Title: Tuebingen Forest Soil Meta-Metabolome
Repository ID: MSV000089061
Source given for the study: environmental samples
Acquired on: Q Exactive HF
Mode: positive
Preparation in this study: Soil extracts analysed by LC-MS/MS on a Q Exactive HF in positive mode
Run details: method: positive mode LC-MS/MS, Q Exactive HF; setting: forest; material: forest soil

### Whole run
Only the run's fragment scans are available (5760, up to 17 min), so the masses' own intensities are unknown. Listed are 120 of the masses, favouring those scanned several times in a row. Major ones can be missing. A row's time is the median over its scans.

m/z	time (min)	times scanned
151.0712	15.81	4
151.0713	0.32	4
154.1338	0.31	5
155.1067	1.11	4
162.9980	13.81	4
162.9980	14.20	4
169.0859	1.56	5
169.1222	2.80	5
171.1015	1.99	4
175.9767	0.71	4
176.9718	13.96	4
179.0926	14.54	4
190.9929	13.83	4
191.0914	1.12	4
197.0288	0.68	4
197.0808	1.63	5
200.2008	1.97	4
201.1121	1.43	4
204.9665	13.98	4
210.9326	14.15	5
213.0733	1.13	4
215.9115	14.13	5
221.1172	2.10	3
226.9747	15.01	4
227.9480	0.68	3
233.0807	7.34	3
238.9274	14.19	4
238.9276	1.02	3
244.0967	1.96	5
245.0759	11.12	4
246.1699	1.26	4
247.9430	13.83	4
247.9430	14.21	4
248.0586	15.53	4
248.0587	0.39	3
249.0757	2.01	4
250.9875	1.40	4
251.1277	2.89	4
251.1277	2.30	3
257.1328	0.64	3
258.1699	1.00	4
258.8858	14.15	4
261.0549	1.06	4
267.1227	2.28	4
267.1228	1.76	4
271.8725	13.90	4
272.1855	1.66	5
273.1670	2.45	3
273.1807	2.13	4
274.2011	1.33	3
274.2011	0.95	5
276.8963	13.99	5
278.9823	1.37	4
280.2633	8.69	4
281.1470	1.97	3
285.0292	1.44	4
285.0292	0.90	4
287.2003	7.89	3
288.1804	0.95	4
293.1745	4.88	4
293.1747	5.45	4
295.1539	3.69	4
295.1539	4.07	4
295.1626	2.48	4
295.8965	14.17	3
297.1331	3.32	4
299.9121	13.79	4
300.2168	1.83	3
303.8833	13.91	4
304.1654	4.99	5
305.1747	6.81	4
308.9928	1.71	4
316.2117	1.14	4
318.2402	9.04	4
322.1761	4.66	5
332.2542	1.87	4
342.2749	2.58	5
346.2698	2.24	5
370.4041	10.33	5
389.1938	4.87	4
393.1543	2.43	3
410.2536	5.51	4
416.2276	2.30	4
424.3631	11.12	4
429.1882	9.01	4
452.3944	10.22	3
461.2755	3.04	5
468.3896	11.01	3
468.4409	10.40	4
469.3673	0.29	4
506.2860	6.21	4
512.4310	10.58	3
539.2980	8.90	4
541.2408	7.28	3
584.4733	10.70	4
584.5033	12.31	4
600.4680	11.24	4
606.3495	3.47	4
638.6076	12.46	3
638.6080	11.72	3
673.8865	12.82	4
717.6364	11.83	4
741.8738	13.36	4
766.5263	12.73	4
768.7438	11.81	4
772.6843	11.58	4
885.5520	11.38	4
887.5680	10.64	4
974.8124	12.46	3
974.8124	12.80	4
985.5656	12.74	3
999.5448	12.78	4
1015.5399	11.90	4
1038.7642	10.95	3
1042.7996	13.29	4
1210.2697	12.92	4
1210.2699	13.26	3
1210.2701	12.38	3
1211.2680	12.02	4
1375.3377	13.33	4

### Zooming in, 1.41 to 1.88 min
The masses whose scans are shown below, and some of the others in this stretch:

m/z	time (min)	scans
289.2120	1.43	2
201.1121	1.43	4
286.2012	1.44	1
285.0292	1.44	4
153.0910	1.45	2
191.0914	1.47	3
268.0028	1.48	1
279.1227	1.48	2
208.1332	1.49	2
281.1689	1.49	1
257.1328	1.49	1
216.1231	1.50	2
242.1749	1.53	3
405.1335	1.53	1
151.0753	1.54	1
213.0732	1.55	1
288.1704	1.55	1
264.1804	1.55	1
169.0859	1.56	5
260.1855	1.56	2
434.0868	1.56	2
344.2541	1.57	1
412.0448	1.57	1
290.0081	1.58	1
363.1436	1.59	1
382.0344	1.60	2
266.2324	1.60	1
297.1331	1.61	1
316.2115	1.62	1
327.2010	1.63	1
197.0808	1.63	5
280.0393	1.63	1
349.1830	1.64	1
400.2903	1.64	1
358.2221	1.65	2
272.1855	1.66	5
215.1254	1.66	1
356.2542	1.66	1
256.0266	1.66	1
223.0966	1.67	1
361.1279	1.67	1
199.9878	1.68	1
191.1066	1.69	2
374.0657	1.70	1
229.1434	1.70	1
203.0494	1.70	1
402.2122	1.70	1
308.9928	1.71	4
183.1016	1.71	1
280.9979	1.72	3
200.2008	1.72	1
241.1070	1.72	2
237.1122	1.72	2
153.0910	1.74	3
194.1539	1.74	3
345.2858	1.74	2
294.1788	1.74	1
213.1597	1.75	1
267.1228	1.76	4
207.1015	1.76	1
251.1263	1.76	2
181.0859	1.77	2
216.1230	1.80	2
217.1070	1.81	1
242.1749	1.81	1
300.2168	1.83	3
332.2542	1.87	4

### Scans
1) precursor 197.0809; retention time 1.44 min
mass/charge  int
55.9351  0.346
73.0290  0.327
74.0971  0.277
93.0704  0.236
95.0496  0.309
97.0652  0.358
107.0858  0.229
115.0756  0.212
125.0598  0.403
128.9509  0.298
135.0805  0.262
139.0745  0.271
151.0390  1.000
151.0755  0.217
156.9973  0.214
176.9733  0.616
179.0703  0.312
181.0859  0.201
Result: Composition C10H13O4+; not identified further. Estimated probability 0.99.
Assigned peaks: 179.0703 C10H11O3+; 151.0755 C9H11O2+; 151.0390 C8H7O3+; 125.0598 C7H9O2+; 115.0756 C6H11O2+; 107.0858 C8H11+; 97.0652 C6H9O+; 95.0496 C6H7O+; 93.0704 C7H9+; 73.0290 C3H5O2+
Chance of each structure for C10H12O4 [M+H]+: Cantharidin, CC12C(=O)OC(=O)C1(C)C1CCC2O1 32%; other 68%

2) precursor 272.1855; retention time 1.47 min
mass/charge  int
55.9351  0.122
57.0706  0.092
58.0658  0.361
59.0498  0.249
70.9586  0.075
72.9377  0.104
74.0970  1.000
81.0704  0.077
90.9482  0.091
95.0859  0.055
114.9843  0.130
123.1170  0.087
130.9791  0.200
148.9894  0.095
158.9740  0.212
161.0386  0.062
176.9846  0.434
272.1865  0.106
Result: Composition C14H26NO4+; not identified further. Estimated probability 0.90.
Assigned peaks: 272.1865 C14H26NO4+ precursor; 123.1170 C9H15+; 95.0859 C7H11+; 81.0704 C6H9+; 74.0970 C4H12N+; 59.0498 C3H7O+; 58.0658 C3H8N+; 57.0706 C4H9+

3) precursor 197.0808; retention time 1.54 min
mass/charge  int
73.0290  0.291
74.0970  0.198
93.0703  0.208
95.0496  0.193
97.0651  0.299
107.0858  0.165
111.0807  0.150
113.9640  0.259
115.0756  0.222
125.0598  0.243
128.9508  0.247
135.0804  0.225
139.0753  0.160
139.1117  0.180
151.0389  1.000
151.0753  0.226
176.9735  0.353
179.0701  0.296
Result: Likely formula C10H12O4 ([M+H]+, ion C10H13O4+). Estimated probability 0.86.
Assigned peaks: 179.0701 C10H11O3+; 151.0753 C9H11O2+; 151.0389 C8H7O3+; 139.0753 C8H11O2+; 125.0598 C7H9O2+; 115.0756 C6H11O2+; 111.0807 C7H11O+; 107.0858 C8H11+; 97.0651 C6H9O+; 95.0496 C6H7O+; 93.0703 C7H9+; 73.0290 C3H5O2+

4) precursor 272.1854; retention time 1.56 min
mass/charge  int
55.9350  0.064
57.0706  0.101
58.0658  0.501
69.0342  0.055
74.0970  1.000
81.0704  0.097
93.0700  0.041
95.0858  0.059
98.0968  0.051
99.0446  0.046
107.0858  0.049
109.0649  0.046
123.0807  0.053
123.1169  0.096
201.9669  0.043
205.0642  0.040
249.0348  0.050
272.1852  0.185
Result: Composition C14H26NO4+; not identified further. Estimated probability 1.00.
Assigned peaks: 272.1852 C14H26NO4+ precursor; 123.1169 C9H15+; 109.0649 C7H9O+; 107.0858 C8H11+; 99.0446 C5H7O2+; 98.0968 C6H12N+; 95.0858 C7H11+; 93.0700 C7H9+; 81.0704 C6H9+; 74.0970 C4H12N+; 69.0342 C4H5O+; 58.0658 C3H8N+; 57.0706 C4H9+

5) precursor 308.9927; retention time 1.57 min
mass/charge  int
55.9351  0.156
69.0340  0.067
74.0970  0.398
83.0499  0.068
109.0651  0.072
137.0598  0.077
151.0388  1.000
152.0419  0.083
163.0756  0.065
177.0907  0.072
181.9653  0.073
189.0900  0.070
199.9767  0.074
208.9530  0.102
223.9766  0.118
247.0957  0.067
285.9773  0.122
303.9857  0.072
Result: Small ions: 151.0388 C8H7O3+, 74.0970 C4H12N+, 69.0340 C4H5O+.

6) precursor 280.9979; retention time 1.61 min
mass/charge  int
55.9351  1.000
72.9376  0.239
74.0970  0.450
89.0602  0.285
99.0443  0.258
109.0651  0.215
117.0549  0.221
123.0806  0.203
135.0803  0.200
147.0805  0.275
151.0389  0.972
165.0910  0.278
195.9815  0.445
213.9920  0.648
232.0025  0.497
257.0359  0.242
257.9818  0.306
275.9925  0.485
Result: Reads as iron adduct ion (FeC10H11NO5+). Estimated probability 0.63.

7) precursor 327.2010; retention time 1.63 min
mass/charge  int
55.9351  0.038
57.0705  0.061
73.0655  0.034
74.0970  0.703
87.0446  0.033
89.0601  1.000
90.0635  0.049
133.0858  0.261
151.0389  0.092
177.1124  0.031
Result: heptaethylene glycol, OCCOCCOCCOCCOCCOCCOCCO; C14H30O8, [M+H]+. No standard was run. Estimated probability 0.93. Likely class: Organooxygen compounds.
Assigned peaks: 151.0389 C8H7O3+; 89.0601 C4H9O2+ from *CCOCCO; 57.0705 C4H9+
Chance of each structure for C14H30O8 [M+H]+: heptaethylene glycol, OCCOCCOCCOCCOCCOCCOCCO 93%; other 7%

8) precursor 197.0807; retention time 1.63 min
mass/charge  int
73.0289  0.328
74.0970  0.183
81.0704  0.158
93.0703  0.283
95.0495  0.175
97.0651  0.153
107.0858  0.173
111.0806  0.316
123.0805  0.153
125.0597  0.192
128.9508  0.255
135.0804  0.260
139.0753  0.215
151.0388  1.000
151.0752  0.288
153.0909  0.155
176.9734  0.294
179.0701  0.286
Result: Likely formula C10H12O4 ([M+H]+, ion C10H13O4+). Estimated probability 0.93.
Assigned peaks: 179.0701 C10H11O3+; 153.0909 C9H13O2+; 151.0752 C9H11O2+; 151.0388 C8H7O3+; 139.0753 C8H11O2+; 125.0597 C7H9O2+; 111.0806 C7H11O+; 107.0858 C8H11+; 97.0651 C6H9O+; 95.0495 C6H7O+; 93.0703 C7H9+; 81.0704 C6H9+; 73.0289 C3H5O2+
Chance of each structure for C10H12O4 [M+H]+: beta-Hydroxypropiovanillone, COc1cc(C(=O)CCO)ccc1O 6%; COc1ccc(O)c(C(=O)CCO)c1 (in silico) 5%; 3-hydroxy-1-(3-hydroxy-4-methoxyphenyl)propan-1-one, COc1ccc(C(=O)CCO)cc1O 4%; other 85%

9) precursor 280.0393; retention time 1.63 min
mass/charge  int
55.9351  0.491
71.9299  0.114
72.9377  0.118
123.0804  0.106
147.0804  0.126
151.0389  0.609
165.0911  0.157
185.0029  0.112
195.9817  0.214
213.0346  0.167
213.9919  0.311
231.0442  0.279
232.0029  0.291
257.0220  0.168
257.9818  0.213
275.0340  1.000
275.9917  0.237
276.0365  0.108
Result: Reads as iron adduct ion (FeC13H15NONa+). A better scan would help confirm this. Estimated probability 0.77.

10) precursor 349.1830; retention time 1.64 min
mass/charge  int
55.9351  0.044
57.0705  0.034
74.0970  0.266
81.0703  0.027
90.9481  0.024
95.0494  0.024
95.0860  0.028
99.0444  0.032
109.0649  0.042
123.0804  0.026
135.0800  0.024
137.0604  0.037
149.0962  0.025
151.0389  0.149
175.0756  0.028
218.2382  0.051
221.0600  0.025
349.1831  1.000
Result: Elutes with scan 7, and the two masses fit one molecule, C14H30O8, as [M+H]+ there and [M+Na]+ here. That would make the ion C14H30NaO8+.
Assigned peaks: 349.1831 C14H30NaO8+ precursor; 175.0756 C11H11O2+; 151.0389 C8H7O3+; 137.0604 C8H9O2+; 109.0649 C7H9O+; 99.0444 C5H7O2+; 95.0860 C7H11+; 95.0494 C6H7O+; 81.0703 C6H9+; 57.0705 C4H9+

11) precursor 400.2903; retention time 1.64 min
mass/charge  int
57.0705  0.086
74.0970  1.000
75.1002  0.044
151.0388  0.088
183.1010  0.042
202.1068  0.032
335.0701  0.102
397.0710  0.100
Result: Small ions: 74.0970 C4H12N+, 57.0705 C4H9+.

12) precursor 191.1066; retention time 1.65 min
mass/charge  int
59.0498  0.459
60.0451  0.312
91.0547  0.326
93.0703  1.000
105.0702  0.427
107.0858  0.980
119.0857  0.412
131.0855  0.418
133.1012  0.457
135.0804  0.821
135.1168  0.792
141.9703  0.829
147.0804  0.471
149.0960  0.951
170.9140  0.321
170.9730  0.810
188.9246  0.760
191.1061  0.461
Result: Composition C12H15O2+; not identified further. Estimated probability 1.00.
Assigned peaks: 191.1061 C12H15O2+ precursor; 135.1168 C10H15+; 119.0857 C9H11+; 107.0858 C8H11+; 105.0702 C8H9+; 93.0703 C7H9+; 91.0547 C7H7+; 59.0498 C3H7O+

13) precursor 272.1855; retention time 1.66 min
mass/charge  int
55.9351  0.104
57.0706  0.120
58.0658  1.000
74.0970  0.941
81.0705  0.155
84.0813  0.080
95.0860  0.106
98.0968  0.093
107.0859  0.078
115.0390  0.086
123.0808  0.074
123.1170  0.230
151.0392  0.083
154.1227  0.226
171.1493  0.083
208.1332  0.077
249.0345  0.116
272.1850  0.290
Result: Composition C14H26NO4+; not identified further. Estimated probability 1.00.
Assigned peaks: 272.1850 C14H26NO4+ precursor; 208.1332 C12H18NO2+; 154.1227 C9H16NO+; 123.1170 C9H15+; 115.0390 C5H7O3+; 107.0859 C8H11+; 98.0968 C6H12N+; 95.0860 C7H11+; 84.0813 C5H10N+; 81.0705 C6H9+; 74.0970 C4H12N+; 58.0658 C3H8N+; 57.0706 C4H9+

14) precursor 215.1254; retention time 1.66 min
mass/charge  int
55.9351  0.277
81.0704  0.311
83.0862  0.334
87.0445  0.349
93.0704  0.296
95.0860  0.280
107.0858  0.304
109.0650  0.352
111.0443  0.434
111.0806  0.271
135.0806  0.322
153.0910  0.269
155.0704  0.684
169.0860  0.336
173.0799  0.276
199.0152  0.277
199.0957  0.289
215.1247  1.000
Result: Neutral losses: C3H6 to 173.0799. Small ions: 155.0704 C8H11O3+.

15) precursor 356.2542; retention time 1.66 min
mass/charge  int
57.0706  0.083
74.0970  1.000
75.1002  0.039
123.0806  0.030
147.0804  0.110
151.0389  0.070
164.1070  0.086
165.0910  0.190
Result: Formula candidates: C18H34N3O4+, score 0.48. Small ions: 164.1070 C10H14NO+, 151.0389 C8H7O3+, 74.0970 C4H12N+.

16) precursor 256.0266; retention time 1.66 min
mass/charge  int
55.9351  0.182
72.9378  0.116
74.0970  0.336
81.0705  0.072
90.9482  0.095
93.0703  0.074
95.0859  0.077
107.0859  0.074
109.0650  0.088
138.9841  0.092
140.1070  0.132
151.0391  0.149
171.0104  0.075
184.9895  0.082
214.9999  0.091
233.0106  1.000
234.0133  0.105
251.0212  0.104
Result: Small ions: 109.0650 C7H9O+, 93.0703 C7H9+, 81.0705 C6H9+.

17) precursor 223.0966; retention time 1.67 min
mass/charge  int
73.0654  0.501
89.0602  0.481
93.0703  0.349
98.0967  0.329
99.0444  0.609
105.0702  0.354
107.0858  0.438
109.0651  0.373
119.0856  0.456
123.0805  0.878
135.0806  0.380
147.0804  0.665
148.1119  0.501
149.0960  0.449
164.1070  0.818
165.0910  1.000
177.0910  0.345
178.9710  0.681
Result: Likely formula C12H14O4 ([M+H]+, ion C12H15O4+). Estimated probability 0.71.
Assigned peaks: 177.0910 C11H13O2+; 165.0910 C10H13O2+; 119.0856 C9H11+; 109.0651 C7H9O+; 107.0858 C8H11+; 105.0702 C8H9+; 99.0444 C5H7O2+; 93.0703 C7H9+; 89.0602 C4H9O2+; 73.0654 C4H9O+

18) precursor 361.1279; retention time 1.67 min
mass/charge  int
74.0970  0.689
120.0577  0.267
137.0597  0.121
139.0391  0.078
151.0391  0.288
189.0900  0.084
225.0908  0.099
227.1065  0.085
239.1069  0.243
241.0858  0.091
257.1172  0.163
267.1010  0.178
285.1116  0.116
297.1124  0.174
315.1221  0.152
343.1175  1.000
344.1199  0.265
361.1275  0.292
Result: Likely formula C19H20O7 ([M+H]+, ion C19H21O7+). Estimated probability 0.91.
Assigned peaks: 361.1275 C19H21O7+ precursor; 343.1175 C19H19O6+; 297.1124 C18H17O4+; 257.1172 C16H17O3+; 241.0858 C15H13O3+; 239.1069 C16H15O2+; 227.1065 C15H15O2+; 225.0908 C15H13O2+; 151.0391 C8H7O3+; 139.0391 C7H7O3+; 137.0597 C8H9O2+; 120.0577 C8H8O+•
Chance of each structure for C19H20O7 [M+H]+: CC12C(=O)OC3CC4c5occc5C(=O)CC4C4(COC1(O)C(O)C4)C32 19%; COc1cc2c(c(O)c1C=O)CC1OC(=O)C3(C)C1C21CCC3(O)OC1 4%; other 77%

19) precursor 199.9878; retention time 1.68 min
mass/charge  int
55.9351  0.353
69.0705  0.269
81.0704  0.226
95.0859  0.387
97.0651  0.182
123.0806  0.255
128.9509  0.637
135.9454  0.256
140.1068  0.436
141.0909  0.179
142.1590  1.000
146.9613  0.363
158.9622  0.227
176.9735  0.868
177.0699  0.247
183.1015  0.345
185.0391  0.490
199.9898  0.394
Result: Likely inorganic or metal-containing ion. A better scan would help confirm this. Estimated probability 0.78.

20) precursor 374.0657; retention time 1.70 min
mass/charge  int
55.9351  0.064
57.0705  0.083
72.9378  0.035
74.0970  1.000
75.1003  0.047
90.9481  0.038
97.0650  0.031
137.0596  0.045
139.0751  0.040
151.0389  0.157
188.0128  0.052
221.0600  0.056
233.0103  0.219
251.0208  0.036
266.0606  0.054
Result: Small ions: 151.0389 C8H7O3+, 74.0970 C4H12N+, 57.0705 C4H9+.

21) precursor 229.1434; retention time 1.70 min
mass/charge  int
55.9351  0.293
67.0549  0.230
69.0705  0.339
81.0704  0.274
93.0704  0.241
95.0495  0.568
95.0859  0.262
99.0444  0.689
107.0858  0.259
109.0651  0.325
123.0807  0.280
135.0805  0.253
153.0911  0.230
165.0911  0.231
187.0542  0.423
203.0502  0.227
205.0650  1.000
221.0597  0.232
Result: Ion formula probably C12H21O4+. Estimated probability 0.79.
Assigned peaks: 165.0911 C10H13O2+; 153.0911 C9H13O2+; 109.0651 C7H9O+; 107.0858 C8H11+; 99.0444 C5H7O2+; 95.0859 C7H11+; 95.0495 C6H7O+; 93.0704 C7H9+; 81.0704 C6H9+; 69.0705 C5H9+; 67.0549 C5H7+

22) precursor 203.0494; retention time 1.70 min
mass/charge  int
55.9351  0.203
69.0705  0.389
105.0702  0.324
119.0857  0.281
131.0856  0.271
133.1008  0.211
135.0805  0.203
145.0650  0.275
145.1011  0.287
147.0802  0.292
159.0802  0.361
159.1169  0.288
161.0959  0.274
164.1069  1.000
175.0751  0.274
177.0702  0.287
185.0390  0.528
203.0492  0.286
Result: Neutral losses: H2O to 185.0390. Small ions: 69.0705 C5H9+.

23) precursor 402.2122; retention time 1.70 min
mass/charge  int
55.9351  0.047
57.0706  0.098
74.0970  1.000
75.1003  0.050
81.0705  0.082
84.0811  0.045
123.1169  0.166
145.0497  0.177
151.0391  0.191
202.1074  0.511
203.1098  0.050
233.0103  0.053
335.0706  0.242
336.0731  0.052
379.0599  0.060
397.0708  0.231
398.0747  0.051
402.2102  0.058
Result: Ion formula probably C19H32NO8+. Estimated probability 0.85.
Assigned peaks: 402.2102 C19H32NO8+ precursor; 202.1074 C9H16NO4+; 151.0391 C8H7O3+; 145.0497 C6H9O4+; 123.1169 C9H15+; 84.0811 C5H10N+; 81.0705 C6H9+; 74.0970 C4H12N+; 57.0706 C4H9+

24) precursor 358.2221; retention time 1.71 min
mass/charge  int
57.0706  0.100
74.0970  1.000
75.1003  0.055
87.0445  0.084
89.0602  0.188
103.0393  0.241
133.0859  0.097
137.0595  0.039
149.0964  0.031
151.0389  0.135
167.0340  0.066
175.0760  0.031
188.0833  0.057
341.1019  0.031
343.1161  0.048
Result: Composition C18H32NO6+; not identified further. Estimated probability 0.90.
Assigned peaks: 167.0340 C8H7O4+; 151.0389 C8H7O3+; 103.0393 C4H7O3+; 89.0602 C4H9O2+; 87.0445 C4H7O2+; 74.0970 C4H12N+; 57.0706 C4H9+

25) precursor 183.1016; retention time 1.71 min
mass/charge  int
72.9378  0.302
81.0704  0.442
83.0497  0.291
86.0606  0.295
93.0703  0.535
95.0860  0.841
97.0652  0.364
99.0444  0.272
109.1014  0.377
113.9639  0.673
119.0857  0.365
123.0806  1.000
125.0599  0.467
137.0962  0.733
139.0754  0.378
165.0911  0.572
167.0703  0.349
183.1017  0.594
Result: Composition C10H15O3+; not identified further. Estimated probability 1.00.
Assigned peaks: 183.1017 C10H15O3+ precursor; 167.0703 C9H11O3+; 165.0911 C10H13O2+; 139.0754 C8H11O2+; 137.0962 C9H13O+; 125.0599 C7H9O2+; 119.0857 C9H11+; 109.1014 C8H13+; 99.0444 C5H7O2+; 97.0652 C6H9O+; 95.0860 C7H11+; 93.0703 C7H9+; 83.0497 C5H7O+; 81.0704 C6H9+

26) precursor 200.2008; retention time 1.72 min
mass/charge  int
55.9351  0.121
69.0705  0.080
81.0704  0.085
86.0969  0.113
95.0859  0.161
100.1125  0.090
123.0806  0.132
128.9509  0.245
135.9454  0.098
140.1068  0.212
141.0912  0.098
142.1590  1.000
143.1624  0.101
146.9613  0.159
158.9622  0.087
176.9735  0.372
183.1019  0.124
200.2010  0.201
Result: Likely formula C12H25NO ([M+H]+, ion C12H26NO+).

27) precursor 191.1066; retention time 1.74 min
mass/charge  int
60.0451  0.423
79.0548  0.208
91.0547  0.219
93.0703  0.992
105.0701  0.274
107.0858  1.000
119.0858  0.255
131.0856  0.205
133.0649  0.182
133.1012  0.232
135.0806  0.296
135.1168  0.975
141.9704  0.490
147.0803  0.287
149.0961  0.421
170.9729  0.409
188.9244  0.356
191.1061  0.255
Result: Composition C12H15O2+; not identified further. Estimated probability 1.00.
Assigned peaks: 191.1061 C12H15O2+ precursor; 135.1168 C10H15+; 133.0649 C9H9O+; 119.0858 C9H11+; 107.0858 C8H11+; 105.0701 C8H9+; 93.0703 C7H9+; 91.0547 C7H7+; 79.0548 C6H7+

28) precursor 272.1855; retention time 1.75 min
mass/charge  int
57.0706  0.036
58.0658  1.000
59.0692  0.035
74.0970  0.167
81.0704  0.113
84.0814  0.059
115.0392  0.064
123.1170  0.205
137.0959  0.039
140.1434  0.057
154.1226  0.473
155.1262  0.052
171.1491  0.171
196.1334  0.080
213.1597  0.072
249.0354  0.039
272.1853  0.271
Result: Likely formula C14H25NO4 ([M+H]+, ion C14H26NO4+). Estimated probability 0.98.
Assigned peaks: 272.1853 C14H26NO4+ precursor; 196.1334 C11H18NO2+; 154.1226 C9H16NO+; 140.1434 C9H18N+; 123.1170 C9H15+; 115.0392 C5H7O3+; 84.0814 C5H10N+; 81.0704 C6H9+; 74.0970 C4H12N+; 58.0658 C3H8N+
Chance of each structure for C14H25NO4 [M+H]+: CC1(C)CC(OC(=O)CCCC(=O)O)CC(C)(C)N1 11%; COC(=O)CCC(=O)OC1CC(C)(C)NC(C)(C)C1 9%; other 80%

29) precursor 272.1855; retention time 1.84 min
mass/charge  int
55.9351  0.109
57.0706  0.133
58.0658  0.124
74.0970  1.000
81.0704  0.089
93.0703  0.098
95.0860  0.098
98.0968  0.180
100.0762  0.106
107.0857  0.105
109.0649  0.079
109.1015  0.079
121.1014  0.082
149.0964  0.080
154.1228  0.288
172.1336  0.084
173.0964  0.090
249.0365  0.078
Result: Composition C14H26NO4+; not identified further. Estimated probability 0.98.
Assigned peaks: 173.0964 C12H13O+; 172.1336 C9H18NO2+; 154.1228 C9H16NO+; 109.1015 C8H13+; 109.0649 C7H9O+; 107.0857 C8H11+; 95.0860 C7H11+; 93.0703 C7H9+; 81.0704 C6H9+; 57.0706 C4H9+

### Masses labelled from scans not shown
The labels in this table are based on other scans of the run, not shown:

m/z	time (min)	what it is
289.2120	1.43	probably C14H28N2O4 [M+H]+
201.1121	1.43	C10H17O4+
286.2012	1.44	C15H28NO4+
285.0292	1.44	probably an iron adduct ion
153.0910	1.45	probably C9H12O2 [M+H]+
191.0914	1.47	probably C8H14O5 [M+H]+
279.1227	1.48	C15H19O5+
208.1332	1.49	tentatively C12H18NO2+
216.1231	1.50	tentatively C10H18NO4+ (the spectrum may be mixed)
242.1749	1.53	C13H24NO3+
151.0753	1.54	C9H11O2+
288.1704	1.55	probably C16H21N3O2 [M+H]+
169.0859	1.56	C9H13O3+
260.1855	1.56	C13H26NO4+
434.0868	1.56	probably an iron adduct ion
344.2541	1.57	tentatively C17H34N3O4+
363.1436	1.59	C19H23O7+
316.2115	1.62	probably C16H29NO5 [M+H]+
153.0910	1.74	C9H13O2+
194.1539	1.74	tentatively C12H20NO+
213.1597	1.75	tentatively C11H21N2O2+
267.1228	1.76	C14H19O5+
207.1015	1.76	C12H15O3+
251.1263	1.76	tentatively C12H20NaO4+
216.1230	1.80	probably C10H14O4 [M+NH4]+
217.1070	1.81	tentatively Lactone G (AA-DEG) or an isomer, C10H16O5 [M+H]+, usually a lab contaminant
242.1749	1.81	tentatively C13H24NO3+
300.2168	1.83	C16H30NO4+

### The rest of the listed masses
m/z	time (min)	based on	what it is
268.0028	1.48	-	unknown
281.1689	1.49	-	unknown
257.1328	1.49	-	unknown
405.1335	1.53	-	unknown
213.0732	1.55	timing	probably [M+Na]+ of the molecule that gives 191.0914 (C8H14O5)
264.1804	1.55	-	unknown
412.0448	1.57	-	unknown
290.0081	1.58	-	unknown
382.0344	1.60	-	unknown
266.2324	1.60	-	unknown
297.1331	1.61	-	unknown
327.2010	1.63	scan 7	heptaethylene glycol, C14H30O8 [M+H]+, usually a lab contaminant
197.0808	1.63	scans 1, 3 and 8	probably C10H12O4 [M+H]+
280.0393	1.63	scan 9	probably an iron adduct ion
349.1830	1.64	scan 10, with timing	probably [M+Na]+ of the molecule that gives 327.2010 (heptaethylene glycol), usually a lab contaminant
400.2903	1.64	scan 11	unknown
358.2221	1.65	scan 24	C18H32NO6+
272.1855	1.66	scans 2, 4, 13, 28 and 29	probably C14H25NO4 [M+H]+
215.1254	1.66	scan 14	unknown
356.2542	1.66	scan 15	unknown
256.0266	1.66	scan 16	unknown
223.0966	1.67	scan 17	probably C12H14O4 [M+H]+
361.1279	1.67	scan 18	probably C19H20O7 [M+H]+
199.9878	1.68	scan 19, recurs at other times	probably an inorganic or metal-containing ion (perhaps background, or a peak's tail)
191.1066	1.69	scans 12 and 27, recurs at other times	C12H15O2+ (perhaps background, or a peak's tail)
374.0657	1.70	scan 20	unknown
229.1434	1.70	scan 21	tentatively C12H21O4+
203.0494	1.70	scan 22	unknown
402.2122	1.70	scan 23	tentatively C19H32NO8+
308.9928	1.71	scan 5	unknown
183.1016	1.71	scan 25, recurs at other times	C10H15O3+ (perhaps background, or a peak's tail)
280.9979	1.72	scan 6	probably an iron adduct ion
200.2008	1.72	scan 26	probably C12H25NO [M+H]+
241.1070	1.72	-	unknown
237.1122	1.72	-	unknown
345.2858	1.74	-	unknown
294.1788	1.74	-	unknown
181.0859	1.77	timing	probably [M+H-H2O]+ of the molecule that gives 216.1230 (C10H14O4)
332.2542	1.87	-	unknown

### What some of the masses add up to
- At 1.47 min, 2 masses probably come from one molecule, C8H14O5: 191.0914 [M+H]+ and 213.0732 [M+Na]+.
- At 1.63 min, 2 masses probably come from one molecule, heptaethylene glycol (C14H30O8), usually a lab contaminant: 327.2010 [M+H]+ and 349.1830 [M+Na]+.
- At 1.80 min, 2 masses probably come from one molecule, C10H14O4: 216.1230 [M+NH4]+ and 181.0859 [M+H-H2O]+.